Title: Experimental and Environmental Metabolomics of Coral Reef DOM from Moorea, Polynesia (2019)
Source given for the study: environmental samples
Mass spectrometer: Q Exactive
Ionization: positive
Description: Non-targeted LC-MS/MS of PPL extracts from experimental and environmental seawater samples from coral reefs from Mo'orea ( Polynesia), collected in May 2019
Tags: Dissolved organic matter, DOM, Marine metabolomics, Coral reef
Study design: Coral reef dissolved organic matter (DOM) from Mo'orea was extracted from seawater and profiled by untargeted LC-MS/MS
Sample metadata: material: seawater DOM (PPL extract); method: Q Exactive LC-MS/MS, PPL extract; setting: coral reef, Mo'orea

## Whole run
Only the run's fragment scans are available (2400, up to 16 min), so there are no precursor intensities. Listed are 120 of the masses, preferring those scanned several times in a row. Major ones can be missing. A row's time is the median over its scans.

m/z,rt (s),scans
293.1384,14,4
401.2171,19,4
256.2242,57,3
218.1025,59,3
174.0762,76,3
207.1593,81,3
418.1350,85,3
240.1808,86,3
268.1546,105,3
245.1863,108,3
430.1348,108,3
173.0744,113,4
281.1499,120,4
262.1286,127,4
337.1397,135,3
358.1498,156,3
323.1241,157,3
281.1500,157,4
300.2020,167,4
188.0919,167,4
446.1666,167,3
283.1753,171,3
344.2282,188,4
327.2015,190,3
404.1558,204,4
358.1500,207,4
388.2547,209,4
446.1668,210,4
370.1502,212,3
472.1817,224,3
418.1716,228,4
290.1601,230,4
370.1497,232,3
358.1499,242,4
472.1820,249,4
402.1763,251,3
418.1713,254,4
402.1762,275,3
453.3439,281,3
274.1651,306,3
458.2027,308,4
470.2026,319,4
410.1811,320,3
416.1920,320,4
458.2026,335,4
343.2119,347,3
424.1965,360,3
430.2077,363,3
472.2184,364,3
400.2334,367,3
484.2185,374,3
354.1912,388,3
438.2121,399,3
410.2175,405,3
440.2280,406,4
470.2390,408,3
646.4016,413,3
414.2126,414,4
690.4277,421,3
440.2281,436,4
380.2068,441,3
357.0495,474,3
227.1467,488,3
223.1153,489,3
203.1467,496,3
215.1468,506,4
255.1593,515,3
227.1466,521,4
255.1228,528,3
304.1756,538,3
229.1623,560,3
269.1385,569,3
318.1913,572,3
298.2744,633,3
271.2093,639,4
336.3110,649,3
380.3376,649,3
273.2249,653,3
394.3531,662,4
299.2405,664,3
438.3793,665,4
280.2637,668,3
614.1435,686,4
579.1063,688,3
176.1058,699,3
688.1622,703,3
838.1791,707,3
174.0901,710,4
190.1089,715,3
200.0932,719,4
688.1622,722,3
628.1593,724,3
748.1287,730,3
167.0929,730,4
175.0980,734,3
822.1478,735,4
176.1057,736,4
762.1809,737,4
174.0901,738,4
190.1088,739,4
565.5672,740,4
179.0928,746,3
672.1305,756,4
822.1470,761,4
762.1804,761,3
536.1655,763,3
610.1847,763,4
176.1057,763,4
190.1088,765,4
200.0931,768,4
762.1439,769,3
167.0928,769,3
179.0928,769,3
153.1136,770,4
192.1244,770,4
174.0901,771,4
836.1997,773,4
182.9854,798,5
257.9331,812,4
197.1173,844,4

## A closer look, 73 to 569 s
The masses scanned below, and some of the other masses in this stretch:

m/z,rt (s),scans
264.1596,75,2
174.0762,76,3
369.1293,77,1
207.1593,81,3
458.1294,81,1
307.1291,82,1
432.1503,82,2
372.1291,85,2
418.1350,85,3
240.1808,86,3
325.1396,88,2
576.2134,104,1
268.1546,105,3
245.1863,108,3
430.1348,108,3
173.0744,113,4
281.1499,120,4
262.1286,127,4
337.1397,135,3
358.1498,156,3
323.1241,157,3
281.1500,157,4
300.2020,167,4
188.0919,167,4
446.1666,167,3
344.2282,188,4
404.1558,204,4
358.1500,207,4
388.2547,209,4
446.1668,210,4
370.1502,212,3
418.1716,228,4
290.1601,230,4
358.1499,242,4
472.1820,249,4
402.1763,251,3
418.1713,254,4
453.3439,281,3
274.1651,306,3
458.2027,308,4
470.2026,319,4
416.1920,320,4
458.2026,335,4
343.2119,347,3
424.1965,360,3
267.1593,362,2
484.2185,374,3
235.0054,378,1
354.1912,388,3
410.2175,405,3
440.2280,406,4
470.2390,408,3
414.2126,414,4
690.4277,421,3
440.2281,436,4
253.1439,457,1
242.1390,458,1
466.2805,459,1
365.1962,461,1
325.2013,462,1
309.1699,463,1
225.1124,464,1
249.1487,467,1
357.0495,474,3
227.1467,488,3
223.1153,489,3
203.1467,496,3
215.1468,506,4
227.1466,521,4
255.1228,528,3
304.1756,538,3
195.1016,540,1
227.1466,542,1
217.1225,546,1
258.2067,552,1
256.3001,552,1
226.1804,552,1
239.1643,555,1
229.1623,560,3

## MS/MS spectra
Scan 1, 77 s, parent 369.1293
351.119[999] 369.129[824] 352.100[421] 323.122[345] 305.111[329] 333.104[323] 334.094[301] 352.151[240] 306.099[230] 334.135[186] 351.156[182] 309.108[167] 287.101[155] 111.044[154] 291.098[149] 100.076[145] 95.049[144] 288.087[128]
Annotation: Ion C16H21N2O8+, likely [M+H]+ of C16H20N2O8; structure open. A better scan would help confirm this. (p = 0.81).
Peak formulas, by exact mass:
- 95.049: C6H7O+
- 100.076: C5H10NO+
- 111.044: C6H7O2+
- 287.101: C12H17NO7+•
- 288.087: C15H14NO5+
- 291.098: C14H15N2O5+ loss of C2H6O3
- 305.111: C12H19NO8+•
- 309.108: C14H17N2O6+ loss of C2H4O2
- 351.119: C16H19N2O7+ loss of H2O
- 369.129: C16H21N2O8+ (precursor)

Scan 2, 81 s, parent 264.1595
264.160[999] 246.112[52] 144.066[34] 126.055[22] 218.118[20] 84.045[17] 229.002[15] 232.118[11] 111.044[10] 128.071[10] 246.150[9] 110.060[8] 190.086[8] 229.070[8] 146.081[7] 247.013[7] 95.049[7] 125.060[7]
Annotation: Tentative composition C15H22NO3+. (p = 0.76).
Peak formulas, by exact mass:
- 84.045: C4H6NO+
- 95.049: C6H7O+
- 110.060: C6H8NO+
- 111.044: C6H7O2+
- 125.060: C7H9O2+
- 126.055: C6H8NO2+
- 128.071: C6H10NO2+
- 144.066: C6H10NO3+
- 146.081: C6H12NO3+
- 190.086: C11H12NO2+ loss of C4H10O
- 218.118: C13H16NO2+ loss of C2H6O
- 264.160: C15H22NO3+ (precursor)

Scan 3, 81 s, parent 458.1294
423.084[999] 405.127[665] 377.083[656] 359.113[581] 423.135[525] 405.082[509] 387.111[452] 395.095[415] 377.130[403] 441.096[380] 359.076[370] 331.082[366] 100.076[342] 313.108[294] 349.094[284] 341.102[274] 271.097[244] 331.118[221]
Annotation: Small ions: 100.076 C5H10NO+. Formula: undetermined. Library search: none.

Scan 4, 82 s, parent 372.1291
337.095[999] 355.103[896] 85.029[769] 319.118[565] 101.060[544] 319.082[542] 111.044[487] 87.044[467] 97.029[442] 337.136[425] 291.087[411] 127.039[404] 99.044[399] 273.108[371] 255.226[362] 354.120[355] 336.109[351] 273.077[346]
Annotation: Composition C16H22NO9+; not identified further. (p = 1.00).
Peak formulas, by exact mass:
- 85.029: C4H5O2+
- 87.044: C4H7O2+
- 97.029: C5H5O2+
- 99.044: C5H7O2+
- 101.060: C5H9O2+
- 111.044: C6H7O2+
- 127.039: C6H7O3+
- 273.077: C15H13O5+
- 291.087: C15H15O6+
- 319.082: C16H15O7+ loss of 2 H2O + NH3
- 336.109: C16H18NO7+ loss of 2 H2O
- 354.120: C16H20NO8+ loss of H2O
- 355.103: C16H19O9+ loss of NH3

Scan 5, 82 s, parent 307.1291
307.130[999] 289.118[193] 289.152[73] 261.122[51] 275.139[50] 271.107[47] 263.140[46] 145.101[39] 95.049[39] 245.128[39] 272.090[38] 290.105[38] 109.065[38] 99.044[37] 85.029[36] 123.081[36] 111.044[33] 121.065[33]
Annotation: Ion C15H19N2O5+, likely [M+H]+ of C15H18N2O5; structure open. (p = 0.77).
Peak formulas, by exact mass:
- 85.029: C4H5O2+
- 95.049: C6H7O+
- 99.044: C5H7O2+
- 109.065: C7H9O+
- 111.044: C6H7O2+
- 121.065: C8H9O+
- 123.081: C8H11O+
- 145.101: C11H13+
- 245.128: C14H17N2O2+ loss of CH2O3
- 263.140: C14H19N2O3+ loss of CO2
- 271.107: C15H15N2O3+ loss of 2 H2O
- 289.118: C15H17N2O4+ loss of H2O
- 307.130: C15H19N2O5+ (precursor)
Candidates for C15H18N2O5 [M+H]+, with the chance of each:
- COc1ccc(CCN2C(=O)NC(CCC(=O)O)C2=O)cc1 (29%)
- COc1ccccc1CCN1C(=O)NC(CCC(=O)O)C1=O (3%)
- something else (68%)

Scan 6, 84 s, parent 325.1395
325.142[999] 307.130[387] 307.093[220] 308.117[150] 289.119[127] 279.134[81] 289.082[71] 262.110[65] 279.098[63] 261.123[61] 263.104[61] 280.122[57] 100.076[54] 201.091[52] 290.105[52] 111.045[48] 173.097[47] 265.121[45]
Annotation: Mass differences fit H2O to 307.130, 2 H2O to 289.119, CH2O2 to 279.134, C2H6O to 279.098. Small ions: 111.045 C6H7O2+, 100.076 C5H10NO+. Formula: undetermined. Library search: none.

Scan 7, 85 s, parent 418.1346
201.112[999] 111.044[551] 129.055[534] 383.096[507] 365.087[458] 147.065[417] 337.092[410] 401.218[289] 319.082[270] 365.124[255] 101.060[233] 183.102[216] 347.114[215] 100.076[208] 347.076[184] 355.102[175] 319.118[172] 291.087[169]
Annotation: Tentative composition C17H24NO11+. (p = 0.90).
Peak formulas, by exact mass:
- 101.060: C5H9O2+
- 111.044: C6H7O2+
- 129.055: C6H9O3+
- 147.065: C6H11O4+
- 183.102: C10H15O3+
- 201.112: C10H17O4+
- 291.087: C15H15O6+
- 319.082: C16H15O7+
- 337.092: C16H17O8+
- 347.076: C17H15O8+
- 355.102: C16H19O9+ loss of CH5NO2
- 365.087: C17H17O9+ loss of 2 H2O + NH3

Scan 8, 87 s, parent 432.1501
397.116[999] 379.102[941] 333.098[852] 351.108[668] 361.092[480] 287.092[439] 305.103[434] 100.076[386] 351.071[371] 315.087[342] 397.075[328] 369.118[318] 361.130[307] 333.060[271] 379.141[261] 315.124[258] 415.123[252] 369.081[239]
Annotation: Composition C18H26NO11+; not identified further. (p = 0.99).
Peak formulas, by exact mass:
- 287.092: C16H15O5+
- 305.103: C16H17O6+
- 315.087: C17H15O6+
- 333.060: C16H13O8+
- 333.098: C17H17O7+
- 351.071: C16H15O9+
- 351.108: C17H19O8+
- 361.092: C18H17O8+
- 369.118: C17H21O9+ loss of CH5NO2
- 379.102: C18H19O9+ loss of 2 H2O + NH3
- 415.123: C18H23O11+ loss of NH3

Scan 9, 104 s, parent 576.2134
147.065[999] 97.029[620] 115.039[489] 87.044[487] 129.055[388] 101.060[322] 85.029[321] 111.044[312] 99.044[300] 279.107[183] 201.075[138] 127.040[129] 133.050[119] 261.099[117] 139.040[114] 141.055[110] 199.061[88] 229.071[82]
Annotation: Tentative composition C21H38NO17+. (p = 0.78).
Peak formulas, by exact mass:
- 85.029: C4H5O2+
- 87.044: C4H7O2+
- 97.029: C5H5O2+
- 99.044: C5H7O2+
- 101.060: C5H9O2+
- 111.044: C6H7O2+
- 115.039: C5H7O3+
- 127.040: C6H7O3+
- 129.055: C6H9O3+
- 133.050: C5H9O4+
- 139.040: C7H7O3+
- 141.055: C7H9O3+
- 147.065: C6H11O4+
- 199.061: C9H11O5+
- 201.075: C9H13O5+
- 229.071: C10H13O6+
- 279.107: C11H19O8+

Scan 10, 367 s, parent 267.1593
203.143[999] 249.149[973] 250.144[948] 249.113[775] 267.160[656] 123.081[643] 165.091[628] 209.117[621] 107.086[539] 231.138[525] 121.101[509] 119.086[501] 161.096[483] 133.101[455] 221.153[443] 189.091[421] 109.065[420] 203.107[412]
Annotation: Composition C15H23O4+; not identified further. (p = 1.00).
Peak formulas, by exact mass:
- 107.086: C8H11+
- 109.065: C7H9O+
- 119.086: C9H11+
- 121.101: C9H13+
- 123.081: C8H11O+
- 133.101: C10H13+
- 161.096: C11H13O+
- 165.091: C10H13O2+
- 189.091: C12H13O2+
- 203.107: C13H15O2+
- 203.143: C14H19O+ loss of CH2O2 + H2O
- 209.117: C12H17O3+ loss of C3H6O
- 221.153: C14H21O2+ loss of CH2O2
- 231.138: C15H19O2+ loss of 2 H2O
- 249.149: C15H21O3+ loss of H2O
- 267.160: C15H23O4+ (precursor)

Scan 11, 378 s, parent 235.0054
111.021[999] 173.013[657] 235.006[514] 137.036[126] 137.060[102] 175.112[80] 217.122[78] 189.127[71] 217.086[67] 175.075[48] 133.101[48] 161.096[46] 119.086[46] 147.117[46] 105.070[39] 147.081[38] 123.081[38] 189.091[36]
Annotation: Ion C6H14Cl2O3P+, likely [M+H]+ of C6H13Cl2O3P; structure open. (p = 0.82).
Candidates for C6H13Cl2O3P [M+H]+, with the chance of each:
- 1-chloro-2-[2-chloroethoxy(ethyl)phosphoryl]oxyethane, CCP(=O)(OCCCl)OCCCl (in silico) (10%)
- something else (90%)

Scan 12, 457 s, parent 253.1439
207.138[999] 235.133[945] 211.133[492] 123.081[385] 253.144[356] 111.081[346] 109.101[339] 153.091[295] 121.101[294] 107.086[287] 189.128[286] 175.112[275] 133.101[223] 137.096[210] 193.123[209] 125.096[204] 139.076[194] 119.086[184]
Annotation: Composition C14H21O4+; not identified further. (p = 1.00).
Peak formulas, by exact mass:
- 107.086: C8H11+
- 109.101: C8H13+
- 111.081: C7H11O+
- 119.086: C9H11+
- 121.101: C9H13+
- 123.081: C8H11O+
- 125.096: C8H13O+
- 133.101: C10H13+
- 137.096: C9H13O+
- 139.076: C8H11O2+
- 153.091: C9H13O2+
- 175.112: C12H15O+ loss of C2H6O3
- 189.128: C13H17O+ loss of CH2O2 + H2O
- 193.123: C12H17O2+ loss of C2H4O2
- 207.138: C13H19O2+ loss of CH2O2
- 211.133: C12H19O3+ loss of C2H2O
- 235.133: C14H19O3+ loss of H2O
- 253.144: C14H21O4+ (precursor)

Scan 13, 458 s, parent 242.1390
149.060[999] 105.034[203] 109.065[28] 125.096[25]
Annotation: Composition C12H20NO4+; not identified further. (p = 1.00). Likely class: Benzene and substituted derivatives.
Peak formulas, by exact mass:
- 105.034: C7H5O+
- 149.060: C9H9O2+

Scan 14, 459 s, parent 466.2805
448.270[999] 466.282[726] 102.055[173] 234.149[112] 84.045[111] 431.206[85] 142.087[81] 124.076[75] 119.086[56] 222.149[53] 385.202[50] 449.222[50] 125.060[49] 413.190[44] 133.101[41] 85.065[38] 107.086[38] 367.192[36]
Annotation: Composition C25H40NO7+; not identified further. (p = 1.00).
Peak formulas, by exact mass:
- 84.045: C4H6NO+
- 102.055: C4H8NO2+
- 119.086: C9H11+
- 124.076: C7H10NO+
- 125.060: C7H9O2+
- 133.101: C10H13+
- 142.087: C7H12NO2+
- 222.149: C13H20NO2+
- 234.149: C14H20NO2+
- 385.202: C23H29O5+
- 448.270: C25H38NO6+ loss of H2O
- 466.282: C25H40NO7+ (precursor)

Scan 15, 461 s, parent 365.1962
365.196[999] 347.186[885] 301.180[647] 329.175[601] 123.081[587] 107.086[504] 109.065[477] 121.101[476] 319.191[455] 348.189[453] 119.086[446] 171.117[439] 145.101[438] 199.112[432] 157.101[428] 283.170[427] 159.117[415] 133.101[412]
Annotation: Composition C20H29O6+; not identified further. (p = 1.00).
Peak formulas, by exact mass:
- 107.086: C8H11+
- 109.065: C7H9O+
- 119.086: C9H11+
- 121.101: C9H13+
- 123.081: C8H11O+
- 133.101: C10H13+
- 145.101: C11H13+
- 157.101: C12H13+
- 159.117: C12H15+
- 171.117: C13H15+
- 199.112: C14H15O+
- 283.170: C19H23O2+
- 301.180: C19H25O3+ loss of CH2O2 + H2O
- 319.191: C19H27O4+ loss of CH2O2
- 329.175: C20H25O4+ loss of 2 H2O
- 347.186: C20H27O5+ loss of H2O
- 365.196: C20H29O6+ (precursor)

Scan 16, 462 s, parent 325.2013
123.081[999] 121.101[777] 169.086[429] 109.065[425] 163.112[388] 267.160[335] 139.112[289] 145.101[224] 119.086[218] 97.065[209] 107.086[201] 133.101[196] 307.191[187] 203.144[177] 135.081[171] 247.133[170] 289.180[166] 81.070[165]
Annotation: Composition C18H29O5+; not identified further. (p = 0.99).
Peak formulas, by exact mass:
- 81.070: C6H9+
- 97.065: C6H9O+
- 107.086: C8H11+
- 109.065: C7H9O+
- 119.086: C9H11+
- 121.101: C9H13+
- 123.081: C8H11O+
- 133.101: C10H13+
- 135.081: C9H11O+
- 139.112: C9H15O+
- 145.101: C11H13+
- 163.112: C11H15O+
- 169.086: C9H13O3+
- 203.144: C14H19O+
- 247.133: C15H19O3+
- 267.160: C15H23O4+ loss of C3H6O
- 289.180: C18H25O3+ loss of 2 H2O
- 307.191: C18H27O4+ loss of H2O

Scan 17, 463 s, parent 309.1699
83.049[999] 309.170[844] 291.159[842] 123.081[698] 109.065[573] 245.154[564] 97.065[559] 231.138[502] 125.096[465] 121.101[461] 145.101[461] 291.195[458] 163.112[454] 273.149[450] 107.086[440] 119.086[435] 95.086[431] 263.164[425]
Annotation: Composition C17H25O5+; not identified further. (p = 0.99).
Peak formulas, by exact mass:
- 83.049: C5H7O+
- 95.086: C7H11+
- 97.065: C6H9O+
- 107.086: C8H11+
- 109.065: C7H9O+
- 119.086: C9H11+
- 121.101: C9H13+
- 123.081: C8H11O+
- 125.096: C8H13O+
- 145.101: C11H13+
- 163.112: C11H15O+
- 231.138: C15H19O2+ loss of C2H6O3
- 245.154: C16H21O2+ loss of CH2O2 + H2O
- 263.164: C16H23O3+ loss of CH2O2
- 273.149: C17H21O3+ loss of 2 H2O
- 291.159: C17H23O4+ loss of H2O
- 309.170: C17H25O5+ (precursor)

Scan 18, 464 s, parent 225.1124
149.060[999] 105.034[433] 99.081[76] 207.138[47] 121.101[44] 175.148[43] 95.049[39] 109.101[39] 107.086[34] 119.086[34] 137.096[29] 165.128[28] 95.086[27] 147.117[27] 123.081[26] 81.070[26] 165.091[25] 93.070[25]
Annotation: Composition C12H17O4+; not identified further. (p = 1.00). Likely class: Benzene and substituted derivatives.
Peak formulas, by exact mass:
- 99.081: C6H11O+
- 105.034: C7H5O+
- 121.101: C9H13+
- 149.060: C9H9O2+ loss of C3H8O2

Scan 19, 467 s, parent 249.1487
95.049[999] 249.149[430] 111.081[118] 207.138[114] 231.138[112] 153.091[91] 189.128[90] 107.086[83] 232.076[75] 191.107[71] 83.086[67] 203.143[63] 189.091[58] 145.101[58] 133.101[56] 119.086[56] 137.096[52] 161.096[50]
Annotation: Composition C15H21O3+; not identified further. (p = 1.00).
Peak formulas, by exact mass:
- 83.086: C6H11+
- 95.049: C6H7O+
- 107.086: C8H11+
- 111.081: C7H11O+
- 119.086: C9H11+
- 133.101: C10H13+
- 137.096: C9H13O+
- 145.101: C11H13+
- 153.091: C9H13O2+ loss of C6H8O
- 161.096: C11H13O+ loss of C4H8O2
- 189.091: C12H13O2+ loss of C3H8O
- 189.128: C13H17O+ loss of C2H4O2
- 191.107: C12H15O2+ loss of C3H6O
- 203.143: C14H19O+ loss of CH2O2
- 207.138: C13H19O2+ loss of C2H2O
- 231.138: C15H19O2+ loss of H2O
- 249.149: C15H21O3+ (precursor)

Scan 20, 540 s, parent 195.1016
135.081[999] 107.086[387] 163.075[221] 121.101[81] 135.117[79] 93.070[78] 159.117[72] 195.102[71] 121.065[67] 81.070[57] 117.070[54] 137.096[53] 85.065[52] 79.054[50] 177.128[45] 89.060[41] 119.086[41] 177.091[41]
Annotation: Composition C11H15O3+; not identified further. (p = 1.00).
Peak formulas, by exact mass:
- 79.054: C6H7+
- 81.070: C6H9+
- 85.065: C5H9O+
- 93.070: C7H9+
- 107.086: C8H11+ loss of C3H4O3
- 117.070: C9H9+ loss of C2H6O3
- 119.086: C9H11+ loss of C2H4O3
- 121.065: C8H9O+ loss of C3H6O2
- 121.101: C9H13+ loss of C2H2O3
- 135.081: C9H11O+ loss of C2H4O2
- 137.096: C9H13O+ loss of C2H2O2
- 163.075: C10H11O2+ loss of CH4O
- 177.091: C11H13O2+ loss of H2O
- 195.102: C11H15O3+ (precursor)

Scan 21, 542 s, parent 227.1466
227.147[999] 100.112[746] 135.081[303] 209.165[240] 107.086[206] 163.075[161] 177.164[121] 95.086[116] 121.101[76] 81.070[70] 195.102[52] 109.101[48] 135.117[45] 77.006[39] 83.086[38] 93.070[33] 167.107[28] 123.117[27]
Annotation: Composition C13H23OS+; not identified further. A better scan would help confirm this.

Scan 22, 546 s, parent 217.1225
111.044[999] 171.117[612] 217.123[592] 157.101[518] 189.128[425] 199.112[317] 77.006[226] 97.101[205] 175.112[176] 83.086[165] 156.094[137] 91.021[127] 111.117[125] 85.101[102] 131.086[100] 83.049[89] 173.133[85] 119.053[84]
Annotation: Composition C14H17O2+; not identified further. (p = 1.00).
Peak formulas, by exact mass:
- 83.049: C5H7O+
- 83.086: C6H11+
- 85.101: C6H13+
- 97.101: C7H13+
- 111.044: C6H7O2+
- 131.086: C10H11+ loss of C4H6O2
- 156.094: C12H12+•
- 157.101: C12H13+ loss of C2H4O2
- 171.117: C13H15+ loss of CH2O2
- 173.133: C13H17+ loss of CO2
- 175.112: C12H15O+ loss of C2H2O
- 189.128: C13H17O+ loss of CO
- 199.112: C14H15O+ loss of H2O
- 217.123: C14H17O2+ (precursor)

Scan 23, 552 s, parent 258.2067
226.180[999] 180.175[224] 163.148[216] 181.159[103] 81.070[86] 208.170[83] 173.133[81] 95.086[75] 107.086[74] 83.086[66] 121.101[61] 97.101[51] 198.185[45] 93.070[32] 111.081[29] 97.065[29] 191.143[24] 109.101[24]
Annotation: Composition C14H28NO3+; not identified further. (p = 1.00). Likely class: Fatty Acyls.
Peak formulas, by exact mass:
- 81.070: C6H9+
- 83.086: C6H11+
- 95.086: C7H11+
- 97.101: C7H13+
- 107.086: C8H11+
- 121.101: C9H13+
- 163.148: C12H19+
- 173.133: C13H17+
- 180.175: C12H22N+ loss of C2H6O3
- 181.159: C12H21O+ loss of C2H7NO2
- 198.185: C12H24NO+ loss of C2H4O2
- 208.170: C13H22NO+
- 226.180: C13H24NO2+ loss of CH4O

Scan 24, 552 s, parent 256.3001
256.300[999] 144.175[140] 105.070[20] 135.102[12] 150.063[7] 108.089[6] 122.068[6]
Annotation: Composition C17H38N+; not identified further. (p = 0.99). Likely class: Organonitrogen compounds.
Peak formulas, by exact mass:
- 144.175: C9H22N+
- 256.300: C17H38N+ (precursor)

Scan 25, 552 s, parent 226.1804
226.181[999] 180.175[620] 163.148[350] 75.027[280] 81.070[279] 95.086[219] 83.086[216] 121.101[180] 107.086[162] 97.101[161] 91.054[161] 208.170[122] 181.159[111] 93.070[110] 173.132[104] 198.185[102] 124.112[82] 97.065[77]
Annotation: Composition C13H24NO2+; not identified further. (p = 1.00).
Peak formulas, by exact mass:
- 81.070: C6H9+
- 83.086: C6H11+
- 91.054: C7H7+
- 93.070: C7H9+
- 95.086: C7H11+
- 97.065: C6H9O+
- 97.101: C7H13+
- 107.086: C8H11+
- 121.101: C9H13+
- 124.112: C8H14N+
- 163.148: C12H19+ loss of CH5NO2
- 173.132: C13H17+ loss of 2 H2O + NH3
- 180.175: C12H22N+ loss of CH2O2
- 181.159: C12H21O+ loss of CH3NO
- 198.185: C12H24NO+ loss of CO
- 208.170: C13H22NO+ loss of H2O
- 226.181: C13H24NO2+ (precursor)

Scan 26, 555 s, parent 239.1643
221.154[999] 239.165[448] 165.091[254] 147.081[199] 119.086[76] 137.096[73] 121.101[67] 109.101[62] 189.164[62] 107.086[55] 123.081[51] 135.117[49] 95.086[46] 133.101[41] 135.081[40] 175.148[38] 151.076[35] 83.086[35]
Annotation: Ion C14H23O3+, likely [M+H]+ of C14H22O3; structure open. (p = 0.92).
Peak formulas, by exact mass:
- 95.086: C7H11+
- 107.086: C8H11+
- 109.101: C8H13+
- 119.086: C9H11+
- 121.101: C9H13+
- 123.081: C8H11O+
- 133.101: C10H13+
- 135.117: C10H15+
- 137.096: C9H13O+
- 165.091: C10H13O2+ loss of C4H10O
- 221.154: C14H21O2+ loss of H2O
- 239.165: C14H23O3+ (precursor)
Candidates for C14H22O3 [M+H]+, with the chance of each:
- 3,4-Dimethyl-5-pentyl-2-furanpropanoic acid, CCCCCc1oc(CCC(=O)O)c(C)c1C (6%)
- CC1(C)CC2(O)OCC3=C2C(CCC3(C)C)O1 (5%)
- CC1=CC23OOC1(C)OC2(C)CCCC3(C)C (4%)
- something else (85%)

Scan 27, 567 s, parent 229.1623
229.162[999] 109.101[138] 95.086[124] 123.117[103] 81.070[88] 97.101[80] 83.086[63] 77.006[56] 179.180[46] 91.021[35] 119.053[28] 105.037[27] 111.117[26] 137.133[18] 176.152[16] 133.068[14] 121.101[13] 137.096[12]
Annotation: Ion C13H25OS+, likely [M+H]+ of C13H24OS; structure open. (p = 0.92).
Peak formulas, by exact mass:
- 77.006: C2H5OS+
- 81.070: C6H9+
- 83.086: C6H11+
- 91.021: C3H7OS+
- 95.086: C7H11+
- 97.101: C7H13+
- 105.037: C4H9OS+
- 109.101: C8H13+
- 111.117: C8H15+
- 119.053: C5H11OS+
- 121.101: C9H13+
- 123.117: C9H15+
- 133.068: C6H13OS+ loss of C7H12
- 137.096: C9H13O+
- 137.133: C10H17+ loss of C3H8OS
- 179.180: C13H23+ loss of H2OS
- 229.162: C13H25OS+ (precursor)

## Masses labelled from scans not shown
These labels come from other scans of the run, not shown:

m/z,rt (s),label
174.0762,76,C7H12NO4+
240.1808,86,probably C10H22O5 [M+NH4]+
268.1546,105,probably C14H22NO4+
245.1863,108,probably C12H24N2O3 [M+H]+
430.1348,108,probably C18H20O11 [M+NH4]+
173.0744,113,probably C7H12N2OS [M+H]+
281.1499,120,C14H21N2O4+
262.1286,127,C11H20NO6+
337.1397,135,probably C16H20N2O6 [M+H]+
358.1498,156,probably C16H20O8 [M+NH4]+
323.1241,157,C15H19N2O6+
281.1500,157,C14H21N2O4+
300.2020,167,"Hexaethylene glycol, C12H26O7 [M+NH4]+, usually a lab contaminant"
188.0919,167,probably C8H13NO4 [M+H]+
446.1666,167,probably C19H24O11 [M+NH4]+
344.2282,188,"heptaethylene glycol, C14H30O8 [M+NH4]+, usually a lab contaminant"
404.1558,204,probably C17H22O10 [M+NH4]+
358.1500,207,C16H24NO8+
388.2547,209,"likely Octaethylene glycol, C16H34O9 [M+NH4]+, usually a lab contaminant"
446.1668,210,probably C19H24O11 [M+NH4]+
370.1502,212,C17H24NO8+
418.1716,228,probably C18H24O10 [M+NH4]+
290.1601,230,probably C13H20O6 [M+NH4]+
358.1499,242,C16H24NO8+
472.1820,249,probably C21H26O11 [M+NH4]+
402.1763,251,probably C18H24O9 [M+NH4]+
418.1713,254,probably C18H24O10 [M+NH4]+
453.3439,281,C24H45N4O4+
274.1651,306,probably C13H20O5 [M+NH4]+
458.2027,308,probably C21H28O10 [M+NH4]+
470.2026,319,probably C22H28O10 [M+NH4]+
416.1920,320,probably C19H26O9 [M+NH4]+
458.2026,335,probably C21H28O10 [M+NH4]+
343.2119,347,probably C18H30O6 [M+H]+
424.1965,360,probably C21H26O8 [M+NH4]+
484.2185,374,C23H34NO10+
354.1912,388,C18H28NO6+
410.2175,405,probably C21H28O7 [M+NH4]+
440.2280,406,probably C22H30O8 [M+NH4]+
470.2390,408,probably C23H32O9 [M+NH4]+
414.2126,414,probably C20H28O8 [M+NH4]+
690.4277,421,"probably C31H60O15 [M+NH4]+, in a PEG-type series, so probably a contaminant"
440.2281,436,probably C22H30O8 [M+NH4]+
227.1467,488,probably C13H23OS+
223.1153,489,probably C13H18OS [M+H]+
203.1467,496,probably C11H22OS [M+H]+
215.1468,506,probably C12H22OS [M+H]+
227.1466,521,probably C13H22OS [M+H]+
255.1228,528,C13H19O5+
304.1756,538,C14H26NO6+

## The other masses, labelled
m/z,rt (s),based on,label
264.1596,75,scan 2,tentatively C15H22NO3+
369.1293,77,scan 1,probably C16H20N2O8 [M+H]+
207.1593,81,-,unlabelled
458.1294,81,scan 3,unlabelled
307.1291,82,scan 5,probably C15H18N2O5 [M+H]+
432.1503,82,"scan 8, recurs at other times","C18H26NO11+ (perhaps background, or a peak's tail)"
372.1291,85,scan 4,C16H22NO9+
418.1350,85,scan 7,tentatively C17H24NO11+
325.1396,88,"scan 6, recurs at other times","unlabelled (perhaps background, or a peak's tail)"
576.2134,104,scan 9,tentatively C21H38NO17+
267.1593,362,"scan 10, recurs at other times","C15H23O4+ (perhaps background, or a peak's tail)"
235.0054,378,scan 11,probably C6H13Cl2O3P [M+H]+
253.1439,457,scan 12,C14H21O4+
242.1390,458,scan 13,C12H20NO4+
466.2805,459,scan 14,C25H40NO7+
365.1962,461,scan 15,C20H29O6+
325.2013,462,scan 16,C18H29O5+
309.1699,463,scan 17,C17H25O5+
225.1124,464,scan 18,C12H17O4+
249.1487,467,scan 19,C15H21O3+
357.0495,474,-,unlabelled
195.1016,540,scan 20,C11H15O3+
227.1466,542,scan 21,probably C13H23OS+
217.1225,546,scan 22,C14H17O2+
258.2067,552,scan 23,C14H28NO3+
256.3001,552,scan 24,C17H38N+
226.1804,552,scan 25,C13H24NO2+
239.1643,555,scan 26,probably C14H22O3 [M+H]+
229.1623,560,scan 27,probably C13H24OS [M+H]+